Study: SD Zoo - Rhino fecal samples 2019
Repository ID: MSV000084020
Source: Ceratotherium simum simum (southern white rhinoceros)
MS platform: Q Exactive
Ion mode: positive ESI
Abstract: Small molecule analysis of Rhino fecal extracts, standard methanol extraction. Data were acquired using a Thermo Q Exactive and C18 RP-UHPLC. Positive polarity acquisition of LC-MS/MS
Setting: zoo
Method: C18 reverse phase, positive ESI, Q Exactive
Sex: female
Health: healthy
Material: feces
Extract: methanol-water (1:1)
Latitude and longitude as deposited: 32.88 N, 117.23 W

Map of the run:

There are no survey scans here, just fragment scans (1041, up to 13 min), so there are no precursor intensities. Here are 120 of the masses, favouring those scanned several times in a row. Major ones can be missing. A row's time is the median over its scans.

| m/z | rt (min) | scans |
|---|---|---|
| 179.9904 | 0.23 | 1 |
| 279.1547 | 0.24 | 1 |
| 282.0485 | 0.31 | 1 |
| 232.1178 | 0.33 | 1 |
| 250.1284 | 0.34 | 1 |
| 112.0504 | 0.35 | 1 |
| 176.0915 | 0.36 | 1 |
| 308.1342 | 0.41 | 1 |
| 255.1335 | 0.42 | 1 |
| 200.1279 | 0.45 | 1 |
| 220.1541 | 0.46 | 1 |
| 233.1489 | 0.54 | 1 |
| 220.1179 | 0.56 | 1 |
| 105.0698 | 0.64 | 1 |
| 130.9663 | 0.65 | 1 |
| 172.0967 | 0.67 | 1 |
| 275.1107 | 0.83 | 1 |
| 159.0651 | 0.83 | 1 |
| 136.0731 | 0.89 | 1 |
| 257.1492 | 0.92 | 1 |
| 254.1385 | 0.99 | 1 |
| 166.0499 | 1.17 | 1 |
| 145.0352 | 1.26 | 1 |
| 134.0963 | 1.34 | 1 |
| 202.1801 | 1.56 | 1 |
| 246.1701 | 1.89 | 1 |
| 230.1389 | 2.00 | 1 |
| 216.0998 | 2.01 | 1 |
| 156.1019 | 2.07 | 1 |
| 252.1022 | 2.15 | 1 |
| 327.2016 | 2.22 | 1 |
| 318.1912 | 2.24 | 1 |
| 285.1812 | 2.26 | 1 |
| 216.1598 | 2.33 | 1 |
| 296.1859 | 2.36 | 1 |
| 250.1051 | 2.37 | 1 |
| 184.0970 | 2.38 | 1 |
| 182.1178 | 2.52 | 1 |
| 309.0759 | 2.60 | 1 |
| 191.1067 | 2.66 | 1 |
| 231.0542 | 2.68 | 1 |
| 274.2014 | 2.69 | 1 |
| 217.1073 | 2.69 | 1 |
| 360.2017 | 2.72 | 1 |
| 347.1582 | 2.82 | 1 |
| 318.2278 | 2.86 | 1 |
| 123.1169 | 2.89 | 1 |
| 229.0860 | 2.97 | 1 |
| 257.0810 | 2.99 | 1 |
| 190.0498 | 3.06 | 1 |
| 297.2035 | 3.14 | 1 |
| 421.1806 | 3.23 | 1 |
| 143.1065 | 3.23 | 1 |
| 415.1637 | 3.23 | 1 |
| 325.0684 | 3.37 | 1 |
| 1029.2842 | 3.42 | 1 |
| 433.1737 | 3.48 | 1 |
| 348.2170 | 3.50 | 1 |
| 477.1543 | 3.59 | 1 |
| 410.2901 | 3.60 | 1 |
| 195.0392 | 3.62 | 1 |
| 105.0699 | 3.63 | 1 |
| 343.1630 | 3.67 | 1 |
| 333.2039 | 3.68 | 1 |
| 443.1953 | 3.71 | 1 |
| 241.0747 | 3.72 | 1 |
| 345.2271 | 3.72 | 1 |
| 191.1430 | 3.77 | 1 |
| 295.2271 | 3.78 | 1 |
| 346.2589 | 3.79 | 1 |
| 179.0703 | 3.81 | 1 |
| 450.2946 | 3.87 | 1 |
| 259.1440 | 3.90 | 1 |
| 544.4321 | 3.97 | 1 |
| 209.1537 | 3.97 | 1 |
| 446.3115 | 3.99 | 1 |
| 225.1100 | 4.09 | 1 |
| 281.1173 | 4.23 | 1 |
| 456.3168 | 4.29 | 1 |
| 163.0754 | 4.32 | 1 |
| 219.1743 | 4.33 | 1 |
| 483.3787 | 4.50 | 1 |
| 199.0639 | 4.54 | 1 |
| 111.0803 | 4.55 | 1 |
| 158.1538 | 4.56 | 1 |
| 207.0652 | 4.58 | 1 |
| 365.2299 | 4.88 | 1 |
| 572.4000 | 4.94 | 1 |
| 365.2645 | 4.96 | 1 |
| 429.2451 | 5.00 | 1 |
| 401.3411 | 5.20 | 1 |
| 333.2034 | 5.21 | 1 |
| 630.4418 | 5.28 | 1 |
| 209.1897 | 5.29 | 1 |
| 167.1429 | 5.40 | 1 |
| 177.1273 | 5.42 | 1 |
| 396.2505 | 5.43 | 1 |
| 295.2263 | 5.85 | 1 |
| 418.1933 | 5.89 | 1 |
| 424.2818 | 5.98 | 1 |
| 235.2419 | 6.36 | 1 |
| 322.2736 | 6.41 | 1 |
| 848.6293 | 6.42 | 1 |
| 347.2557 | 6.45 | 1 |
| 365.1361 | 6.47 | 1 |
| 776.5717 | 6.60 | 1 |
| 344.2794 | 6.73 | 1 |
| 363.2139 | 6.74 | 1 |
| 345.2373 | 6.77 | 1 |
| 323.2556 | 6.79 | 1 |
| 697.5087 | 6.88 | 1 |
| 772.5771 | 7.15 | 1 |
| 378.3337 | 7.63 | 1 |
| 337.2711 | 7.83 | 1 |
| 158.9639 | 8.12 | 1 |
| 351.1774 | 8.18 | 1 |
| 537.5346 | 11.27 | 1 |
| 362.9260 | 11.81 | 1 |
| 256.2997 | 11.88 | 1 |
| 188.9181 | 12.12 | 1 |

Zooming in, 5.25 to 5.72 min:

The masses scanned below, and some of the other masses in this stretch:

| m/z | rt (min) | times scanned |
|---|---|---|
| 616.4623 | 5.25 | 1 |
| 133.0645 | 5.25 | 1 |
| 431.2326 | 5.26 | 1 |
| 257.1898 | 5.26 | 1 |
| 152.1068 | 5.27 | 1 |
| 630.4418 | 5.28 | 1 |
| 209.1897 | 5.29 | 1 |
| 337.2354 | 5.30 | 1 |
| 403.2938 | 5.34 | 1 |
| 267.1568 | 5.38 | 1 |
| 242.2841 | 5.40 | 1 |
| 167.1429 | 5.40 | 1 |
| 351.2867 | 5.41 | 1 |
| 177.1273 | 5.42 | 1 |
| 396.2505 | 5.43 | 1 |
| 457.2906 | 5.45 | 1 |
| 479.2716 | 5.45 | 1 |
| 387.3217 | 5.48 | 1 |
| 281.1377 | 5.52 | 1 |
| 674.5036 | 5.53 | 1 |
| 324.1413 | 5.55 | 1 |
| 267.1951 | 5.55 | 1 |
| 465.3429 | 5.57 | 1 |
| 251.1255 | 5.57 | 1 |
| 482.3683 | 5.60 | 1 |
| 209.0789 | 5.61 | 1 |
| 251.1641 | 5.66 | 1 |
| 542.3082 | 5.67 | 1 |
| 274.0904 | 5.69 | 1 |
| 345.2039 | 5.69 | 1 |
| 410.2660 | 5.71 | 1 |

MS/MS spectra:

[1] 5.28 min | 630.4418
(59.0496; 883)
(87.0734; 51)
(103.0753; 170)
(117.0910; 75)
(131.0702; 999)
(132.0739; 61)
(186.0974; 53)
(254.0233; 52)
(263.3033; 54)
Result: C30H64NO12+; most likely C30H60O12 as [M+NH4]+. No structure assigned.
Candidates for C30H60O12 [M+NH4]+, with the chance of each: CC(O)COC(C)COC(C)COC(C)COC(C)COC(C)COC(C)COC(C)COC(C)COC(C)C(=O)O (in silico), p=0.11; CC(O)COC(C)COC(C)COC(C)COC(C)COC(C)COC(C)COC(C)COC(C)COCCC(=O)O, p=0.04; other, p=0.85
Peaks: m/z 131.0702 C6H11O3+; m/z 117.0910 C6H13O2+; m/z 103.0753 C5H11O2+; m/z 59.0496 C3H7O+

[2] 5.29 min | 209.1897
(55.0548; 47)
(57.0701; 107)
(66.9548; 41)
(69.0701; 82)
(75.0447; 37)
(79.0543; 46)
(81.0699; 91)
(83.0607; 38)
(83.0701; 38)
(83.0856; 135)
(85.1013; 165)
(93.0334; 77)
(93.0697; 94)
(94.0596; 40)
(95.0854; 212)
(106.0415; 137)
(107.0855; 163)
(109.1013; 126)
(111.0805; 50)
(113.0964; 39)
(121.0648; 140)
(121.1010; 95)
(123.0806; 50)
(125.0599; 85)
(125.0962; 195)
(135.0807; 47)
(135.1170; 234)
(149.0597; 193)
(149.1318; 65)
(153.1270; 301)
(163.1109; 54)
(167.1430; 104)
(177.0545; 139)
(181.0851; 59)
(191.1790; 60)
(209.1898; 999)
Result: Composition C14H25O+; not identified further.
Peaks: m/z 209.1898 precursor; m/z 191.1790 C14H23+ (loss of H2O); m/z 167.1430 C11H19O+ (loss of C3H6); m/z 153.1270 C10H17O+ (loss of C4H8); m/z 149.1318 C11H17+ (loss of C3H8O); m/z 135.1170 C10H15+ (loss of C4H10O); m/z 125.0962 C8H13O+ (loss of C6H12); m/z 123.0806 C8H11O+ (loss of C6H14); m/z 121.1010 C9H13+ (loss of C5H12O); m/z 113.0964 C7H13O+ (loss of C7H12); m/z 111.0805 C7H11O+ (loss of C7H14); m/z 109.1013 C8H13+; m/z 107.0855 C8H11+; m/z 95.0854 C7H11+; m/z 93.0697 C7H9+; m/z 85.1013 C6H13+; m/z 83.0856 C6H11+; m/z 81.0699 C6H9+; m/z 79.0543 C6H7+; m/z 69.0701 C5H9+; m/z 57.0701 C4H9+; m/z 55.0548 C4H7+

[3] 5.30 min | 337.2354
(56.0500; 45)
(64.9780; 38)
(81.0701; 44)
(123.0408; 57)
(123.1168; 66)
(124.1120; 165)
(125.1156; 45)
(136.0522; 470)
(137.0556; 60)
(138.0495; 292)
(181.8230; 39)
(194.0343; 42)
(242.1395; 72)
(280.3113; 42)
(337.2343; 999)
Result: Fragments with one fitting formula: 124.1120 C8H14N+, 123.1168 C9H15+, 81.0701 C6H9+, 56.0500 C3H6N+.

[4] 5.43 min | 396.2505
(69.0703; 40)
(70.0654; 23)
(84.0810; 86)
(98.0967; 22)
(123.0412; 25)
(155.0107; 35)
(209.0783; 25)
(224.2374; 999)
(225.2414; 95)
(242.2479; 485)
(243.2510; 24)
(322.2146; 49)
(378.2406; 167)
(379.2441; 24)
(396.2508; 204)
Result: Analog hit: LPE O-16:1 | [M+H]+ | delta -42.0470 | -C3H6. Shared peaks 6, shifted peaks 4. That gives C18H38NO6P ([M+H]+). Most simply C3H6 fewer (shorter chain), position undetermined. Treat the relationship as a lead only.
Peaks: m/z 396.2508 precursor; m/z 378.2406 C18H37NO5P+ (loss of H2O); m/z 322.2146 C15H33NO4P+ (loss of C3H6O2); m/z 242.2479 C15H32NO+; m/z 224.2374 C15H30N+; m/z 155.0107 C3H8O5P+; m/z 98.0967 C6H12N+; m/z 84.0810 C5H10N+; m/z 69.0703 C5H9+

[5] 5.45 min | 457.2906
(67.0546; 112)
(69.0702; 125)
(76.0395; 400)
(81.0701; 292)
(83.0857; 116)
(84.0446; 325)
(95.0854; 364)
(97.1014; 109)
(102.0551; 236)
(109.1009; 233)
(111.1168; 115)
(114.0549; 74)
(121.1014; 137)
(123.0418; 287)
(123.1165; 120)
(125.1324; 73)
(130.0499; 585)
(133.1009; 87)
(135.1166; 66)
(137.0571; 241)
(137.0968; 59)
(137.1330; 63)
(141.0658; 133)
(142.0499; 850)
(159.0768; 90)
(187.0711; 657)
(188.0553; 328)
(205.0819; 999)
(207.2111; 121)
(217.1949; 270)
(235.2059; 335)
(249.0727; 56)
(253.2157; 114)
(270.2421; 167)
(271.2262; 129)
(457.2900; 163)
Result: Ion formula probably C23H41N2O7+.
Peaks: m/z 457.2900 precursor; m/z 271.2262 C16H31O3+; m/z 270.2421 C16H32NO2+; m/z 253.2157 C16H29O2+; m/z 249.0727 C8H13N2O7+; m/z 235.2059 C16H27O+; m/z 217.1949 C16H25+; m/z 207.2111 C15H27+; m/z 205.0819 C7H13N2O5+; m/z 188.0553 C7H10NO5+; m/z 187.0711 C7H11N2O4+; m/z 159.0768 C6H11N2O3+; m/z 142.0499 C6H8NO3+; m/z 141.0658 C6H9N2O2+; m/z 137.1330 C10H17+; m/z 137.0968 C9H13O+; m/z 135.1166 C10H15+; m/z 133.1009 C10H13+; m/z 130.0499 C5H8NO3+; m/z 125.1324 C9H17+; m/z 123.1165 C9H15+; m/z 121.1014 C9H13+; m/z 114.0549 C5H8NO2+; m/z 111.1168 C8H15+; m/z 109.1009 C8H13+; m/z 102.0551 C4H8NO2+; m/z 97.1014 C7H13+; m/z 95.0854 C7H11+; m/z 84.0446 C4H6NO+; m/z 83.0857 C6H11+; m/z 81.0701 C6H9+; m/z 76.0395 C2H6NO2+; m/z 69.0702 C5H9+; m/z 67.0546 C5H7+

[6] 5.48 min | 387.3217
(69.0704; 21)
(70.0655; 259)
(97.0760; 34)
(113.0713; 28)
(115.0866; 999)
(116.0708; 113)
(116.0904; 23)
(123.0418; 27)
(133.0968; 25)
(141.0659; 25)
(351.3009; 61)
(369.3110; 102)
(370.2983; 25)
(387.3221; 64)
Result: Tentative: 3-hydroxyhexadecanoyl ornithine (C21H42N2O4, [M+H]+), CCCCCCCCCCCCCC(O)CC(=O)NC(CCCN)C(=O)O, or a close isomer. The spectrum does not separate it from (3-hydroxypentadecanoyl)lysine.
Peaks: m/z 387.3221 precursor; m/z 369.3110 C21H41N2O3+ (loss of H2O); m/z 351.3009 C21H39N2O2+ (loss of 2 H2O); m/z 133.0968 C5H13N2O2+; m/z 116.0708 C5H10NO2+; m/z 115.0866 C5H11N2O+; m/z 113.0713 C5H9N2O+; m/z 70.0655 C4H8N+; m/z 69.0704 C5H9+

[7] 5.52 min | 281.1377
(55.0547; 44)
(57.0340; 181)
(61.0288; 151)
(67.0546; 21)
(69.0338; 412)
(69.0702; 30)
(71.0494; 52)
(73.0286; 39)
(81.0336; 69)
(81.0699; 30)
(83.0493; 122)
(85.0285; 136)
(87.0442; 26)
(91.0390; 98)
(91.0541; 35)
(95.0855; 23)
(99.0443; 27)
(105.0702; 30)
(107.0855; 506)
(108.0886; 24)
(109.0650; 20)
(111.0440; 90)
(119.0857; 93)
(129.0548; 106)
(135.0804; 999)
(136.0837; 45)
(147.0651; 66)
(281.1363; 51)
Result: Composition C15H21O5+; not identified further.
Candidates for C15H22O6 [M+H-H2O]+, with the chance of each: Cc1ccc(C2OC(CO)C(O)C(C(O)CO)O2)cc1C, p=0.27; Cc1ccc(C2OCC(O)C(C(O)C(O)CO)O2)cc1C, p=0.09; Cc1ccc(C2OCC(O)C(C(O)C(O)CO)O2)c(C)c1, p=0.07; other, p=0.57
Peaks: m/z 281.1363 precursor; m/z 147.0651 C6H11O4+; m/z 135.0804 C9H11O+; m/z 129.0548 C6H9O3+; m/z 119.0857 C9H11+; m/z 111.0440 C6H7O2+; m/z 107.0855 C8H11+; m/z 91.0390 C3H7O3+; m/z 85.0285 C4H5O2+; m/z 83.0493 C5H7O+; m/z 81.0336 C5H5O+; m/z 71.0494 C4H7O+; m/z 69.0338 C4H5O+; m/z 61.0288 C2H5O2+; m/z 57.0340 C3H5O+; m/z 55.0547 C4H7+

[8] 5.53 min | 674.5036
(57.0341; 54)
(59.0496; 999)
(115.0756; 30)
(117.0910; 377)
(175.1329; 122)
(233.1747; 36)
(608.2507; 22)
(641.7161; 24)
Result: PPG (11), CC(O)COC(C)COC(C)COC(C)COC(C)COC(C)COC(C)COC(C)COC(C)COC(C)COC(C)CO; C33H68O12, [M+NH4]+. No standard was run.
Candidates for C33H68O12 [M+NH4]+, with the chance of each: PPG (11), CC(O)COC(C)COC(C)COC(C)COC(C)COC(C)COC(C)COC(C)COC(C)COC(C)COC(C)CO, p=0.94; other, p=0.06
Peaks: m/z 175.1329 C9H19O3+; m/z 117.0910 C6H13O2+; m/z 59.0496 C3H7O+; m/z 57.0341 C3H5O+

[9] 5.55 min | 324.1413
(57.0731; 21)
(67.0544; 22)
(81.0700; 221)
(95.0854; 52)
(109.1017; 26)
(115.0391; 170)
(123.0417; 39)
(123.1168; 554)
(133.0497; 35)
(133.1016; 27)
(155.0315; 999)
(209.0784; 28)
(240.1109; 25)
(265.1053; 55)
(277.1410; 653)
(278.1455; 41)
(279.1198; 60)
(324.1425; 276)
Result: C14H23NNaO6+; most likely C14H23NO6 as [M+Na]+. No structure assigned. Class: Fatty Acyls.
Peaks: m/z 324.1425 precursor; m/z 279.1198 C13H20NaO5+ (loss of CH3NO); m/z 265.1053 C12H18NaO5+ (loss of C2H5NO); m/z 155.0315 C5H8NaO4+; m/z 123.1168 C9H15+; m/z 115.0391 C5H7O3+; m/z 95.0854 C7H11+; m/z 81.0700 C6H9+

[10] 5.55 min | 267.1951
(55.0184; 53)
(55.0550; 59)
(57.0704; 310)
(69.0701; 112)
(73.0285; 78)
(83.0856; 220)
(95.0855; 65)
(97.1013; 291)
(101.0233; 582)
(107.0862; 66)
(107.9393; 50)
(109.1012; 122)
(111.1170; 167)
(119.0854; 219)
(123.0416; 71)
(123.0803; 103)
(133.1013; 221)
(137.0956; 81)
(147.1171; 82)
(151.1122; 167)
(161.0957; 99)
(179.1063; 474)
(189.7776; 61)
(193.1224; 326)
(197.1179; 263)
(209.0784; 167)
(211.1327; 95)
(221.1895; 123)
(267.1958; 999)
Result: Composition C16H27O3+; not identified further.
Peaks: m/z 267.1958 precursor; m/z 221.1895 C15H25O+ (loss of CH2O2); m/z 211.1327 C12H19O3+ (loss of C4H8); m/z 197.1179 C11H17O3+ (loss of C5H10); m/z 193.1224 C12H17O2+ (loss of C4H10O); m/z 179.1063 C11H15O2+ (loss of C5H12O); m/z 151.1122 C10H15O+; m/z 147.1171 C11H15+; m/z 137.0956 C9H13O+; m/z 133.1013 C10H13+; m/z 123.0803 C8H11O+; m/z 119.0854 C9H11+; m/z 111.1170 C8H15+; m/z 109.1012 C8H13+; m/z 107.0862 C8H11+; m/z 101.0233 C4H5O3+; m/z 97.1013 C7H13+; m/z 95.0855 C7H11+; m/z 83.0856 C6H11+; m/z 73.0285 C3H5O2+; m/z 69.0701 C5H9+; m/z 57.0704 C4H9+; m/z 55.0550 C4H7+; m/z 55.0184 C3H3O+

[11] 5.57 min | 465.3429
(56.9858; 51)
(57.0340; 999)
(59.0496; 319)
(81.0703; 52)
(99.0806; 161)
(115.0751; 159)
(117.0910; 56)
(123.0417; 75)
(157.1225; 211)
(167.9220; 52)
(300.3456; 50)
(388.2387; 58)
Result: C24H49O8+; most likely C24H48O8 as [M+H]+. No structure assigned. Class: Organooxygen compounds.
Candidates, with the chance of each: C=CCOCC(C)OCC(C)OCC(C)OCC(C)OCC(C)OCC(C)OCC(C)O as [M+H]+ (in silico), p=0.16; PPG (8), CC(O)COC(C)COC(C)COC(C)COC(C)COC(C)COC(C)COC(C)CO as [M+H-H2O]+, p=0.10; other, p=0.74
Peaks: m/z 157.1225 C9H17O2+; m/z 117.0910 C6H13O2+; m/z 115.0751 C6H11O2+; m/z 99.0806 C6H11O+; m/z 81.0703 C6H9+; m/z 59.0496 C3H7O+; m/z 57.0340 C3H5O+

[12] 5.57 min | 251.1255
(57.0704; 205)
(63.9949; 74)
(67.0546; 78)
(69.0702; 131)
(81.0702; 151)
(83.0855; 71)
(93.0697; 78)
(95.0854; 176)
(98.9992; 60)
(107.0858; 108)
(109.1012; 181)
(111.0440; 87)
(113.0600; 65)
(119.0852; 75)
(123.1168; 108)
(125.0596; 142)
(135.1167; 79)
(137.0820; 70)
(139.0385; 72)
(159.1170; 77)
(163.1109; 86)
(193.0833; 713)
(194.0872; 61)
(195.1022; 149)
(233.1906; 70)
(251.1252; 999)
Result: Ion formula probably C12H20NaO4+.
Peaks: m/z 251.1252 precursor; m/z 195.1022 C11H15O3+; m/z 193.0833 C9H14NaO3+ (loss of C3H6O); m/z 163.1109 C11H15O+; m/z 159.1170 C12H15+; m/z 139.0385 C7H7O3+; m/z 135.1167 C10H15+; m/z 125.0596 C7H9O2+; m/z 123.1168 C9H15+; m/z 119.0852 C9H11+; m/z 113.0600 C6H9O2+; m/z 111.0440 C6H7O2+; m/z 109.1012 C8H13+; m/z 107.0858 C8H11+; m/z 95.0854 C7H11+; m/z 93.0697 C7H9+; m/z 83.0855 C6H11+; m/z 81.0702 C6H9+; m/z 69.0702 C5H9+; m/z 67.0546 C5H7+; m/z 63.9949 C4O+•; m/z 57.0704 C4H9+

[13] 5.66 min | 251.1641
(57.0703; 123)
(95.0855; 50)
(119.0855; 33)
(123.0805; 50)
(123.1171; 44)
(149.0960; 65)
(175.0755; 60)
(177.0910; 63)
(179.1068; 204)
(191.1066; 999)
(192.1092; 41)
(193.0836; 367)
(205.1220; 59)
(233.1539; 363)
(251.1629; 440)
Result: C15H23O3+; most likely C15H22O3 as [M+H]+. No structure assigned.
Peaks: m/z 251.1629 precursor; m/z 233.1539 C15H21O2+ (loss of H2O); m/z 205.1220 C13H17O2+ (loss of C2H6O); m/z 191.1066 C12H15O2+ (loss of C3H8O); m/z 179.1068 C11H15O2+ (loss of C4H8O); m/z 177.0910 C11H13O2+ (loss of C4H10O); m/z 149.0960 C10H13O+; m/z 123.1171 C9H15+; m/z 123.0805 C8H11O+; m/z 95.0855 C7H11+; m/z 57.0703 C4H9+

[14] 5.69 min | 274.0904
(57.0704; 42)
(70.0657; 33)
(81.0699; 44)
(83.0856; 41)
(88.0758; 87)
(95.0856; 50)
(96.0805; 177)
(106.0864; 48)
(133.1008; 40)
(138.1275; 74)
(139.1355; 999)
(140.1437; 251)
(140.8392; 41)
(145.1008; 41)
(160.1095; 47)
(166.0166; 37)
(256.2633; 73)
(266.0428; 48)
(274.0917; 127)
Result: Fragments with one fitting formula: 96.0805 C6H10N+, 88.0758 C4H10NO+.

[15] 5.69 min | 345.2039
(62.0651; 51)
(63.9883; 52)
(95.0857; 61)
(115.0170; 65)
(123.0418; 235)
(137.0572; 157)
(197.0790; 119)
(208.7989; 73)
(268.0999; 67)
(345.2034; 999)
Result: Ion formula probably C19H30NaO4+.
Candidates for C19H30O4 [M+Na]+, with the chance of each: Rapanone, CCCCCCCCCCCCCC1=C(O)C(=O)C=C(O)C1=O, p=0.16; dodecyl 3,4-dihydroxybenzoate, CCCCCCCCCCCCOC(=O)c1ccc(O)c(O)c1, p=0.08; dodecyl 2,6-dihydroxybenzoate, CCCCCCCCCCCCOC(=O)c1c(O)cccc1O, p=0.07; decyl 3,4-dimethoxybenzoate, CCCCCCCCCCOC(=O)c1ccc(OC)c(OC)c1, p=0.06; O=C(O)CCCCCCCCCCCCc1ccc(O)c(O)c1 (in silico), p=0.05; other, p=0.58
Peaks: m/z 345.2034 precursor; m/z 197.0790 C8H14NaO4+; m/z 137.0572 C6H10NaO2+; m/z 123.0418 C5H8NaO2+; m/z 95.0857 C7H11+

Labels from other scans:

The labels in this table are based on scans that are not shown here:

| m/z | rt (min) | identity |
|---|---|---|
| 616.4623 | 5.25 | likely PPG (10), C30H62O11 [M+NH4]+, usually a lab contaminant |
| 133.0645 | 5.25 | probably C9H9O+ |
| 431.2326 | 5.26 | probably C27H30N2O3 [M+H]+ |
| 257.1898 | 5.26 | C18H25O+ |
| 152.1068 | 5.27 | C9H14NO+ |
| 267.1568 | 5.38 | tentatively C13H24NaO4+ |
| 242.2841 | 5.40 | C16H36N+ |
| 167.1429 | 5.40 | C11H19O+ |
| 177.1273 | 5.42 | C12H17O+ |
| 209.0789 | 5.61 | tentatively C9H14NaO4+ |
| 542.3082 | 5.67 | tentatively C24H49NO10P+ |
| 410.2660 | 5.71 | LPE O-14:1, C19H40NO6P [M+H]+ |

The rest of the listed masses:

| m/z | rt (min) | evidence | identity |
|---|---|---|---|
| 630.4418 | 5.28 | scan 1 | probably C30H60O12 [M+NH4]+ |
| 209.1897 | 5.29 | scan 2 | C14H25O+ |
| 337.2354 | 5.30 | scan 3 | unknown |
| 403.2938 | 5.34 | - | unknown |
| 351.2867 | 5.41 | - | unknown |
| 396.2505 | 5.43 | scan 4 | probably C18H38NO6P [M+H]+ |
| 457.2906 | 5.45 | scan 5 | tentatively C23H41N2O7+ |
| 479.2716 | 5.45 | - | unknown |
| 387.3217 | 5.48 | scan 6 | tentatively 3-hydroxyhexadecanoyl ornithine or an isomer, C21H42N2O4 [M+H]+ |
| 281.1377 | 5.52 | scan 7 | C15H21O5+ |
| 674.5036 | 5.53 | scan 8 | PPG (11), C33H68O12 [M+NH4]+, usually a lab contaminant |
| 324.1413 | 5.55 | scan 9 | probably C14H23NO6 [M+Na]+ |
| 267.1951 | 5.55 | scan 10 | C16H27O3+ |
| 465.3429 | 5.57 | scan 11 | probably C24H48O8 [M+H]+ |
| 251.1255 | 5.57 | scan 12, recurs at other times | tentatively C12H20NaO4+ (perhaps background, or a peak's tail) |
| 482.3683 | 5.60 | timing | probably [M+NH4]+ of the molecule that gives 465.3429 (C24H48O8) |
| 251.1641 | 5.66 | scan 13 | probably C15H22O3 [M+H]+ |
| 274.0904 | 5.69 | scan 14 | unknown |
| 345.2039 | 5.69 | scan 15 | tentatively C19H30NaO4+ |

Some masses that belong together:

- At 5.57 min, 2 masses probably come from one molecule, C24H48O8: 465.3429 [M+H]+ and 482.3683 [M+NH4]+.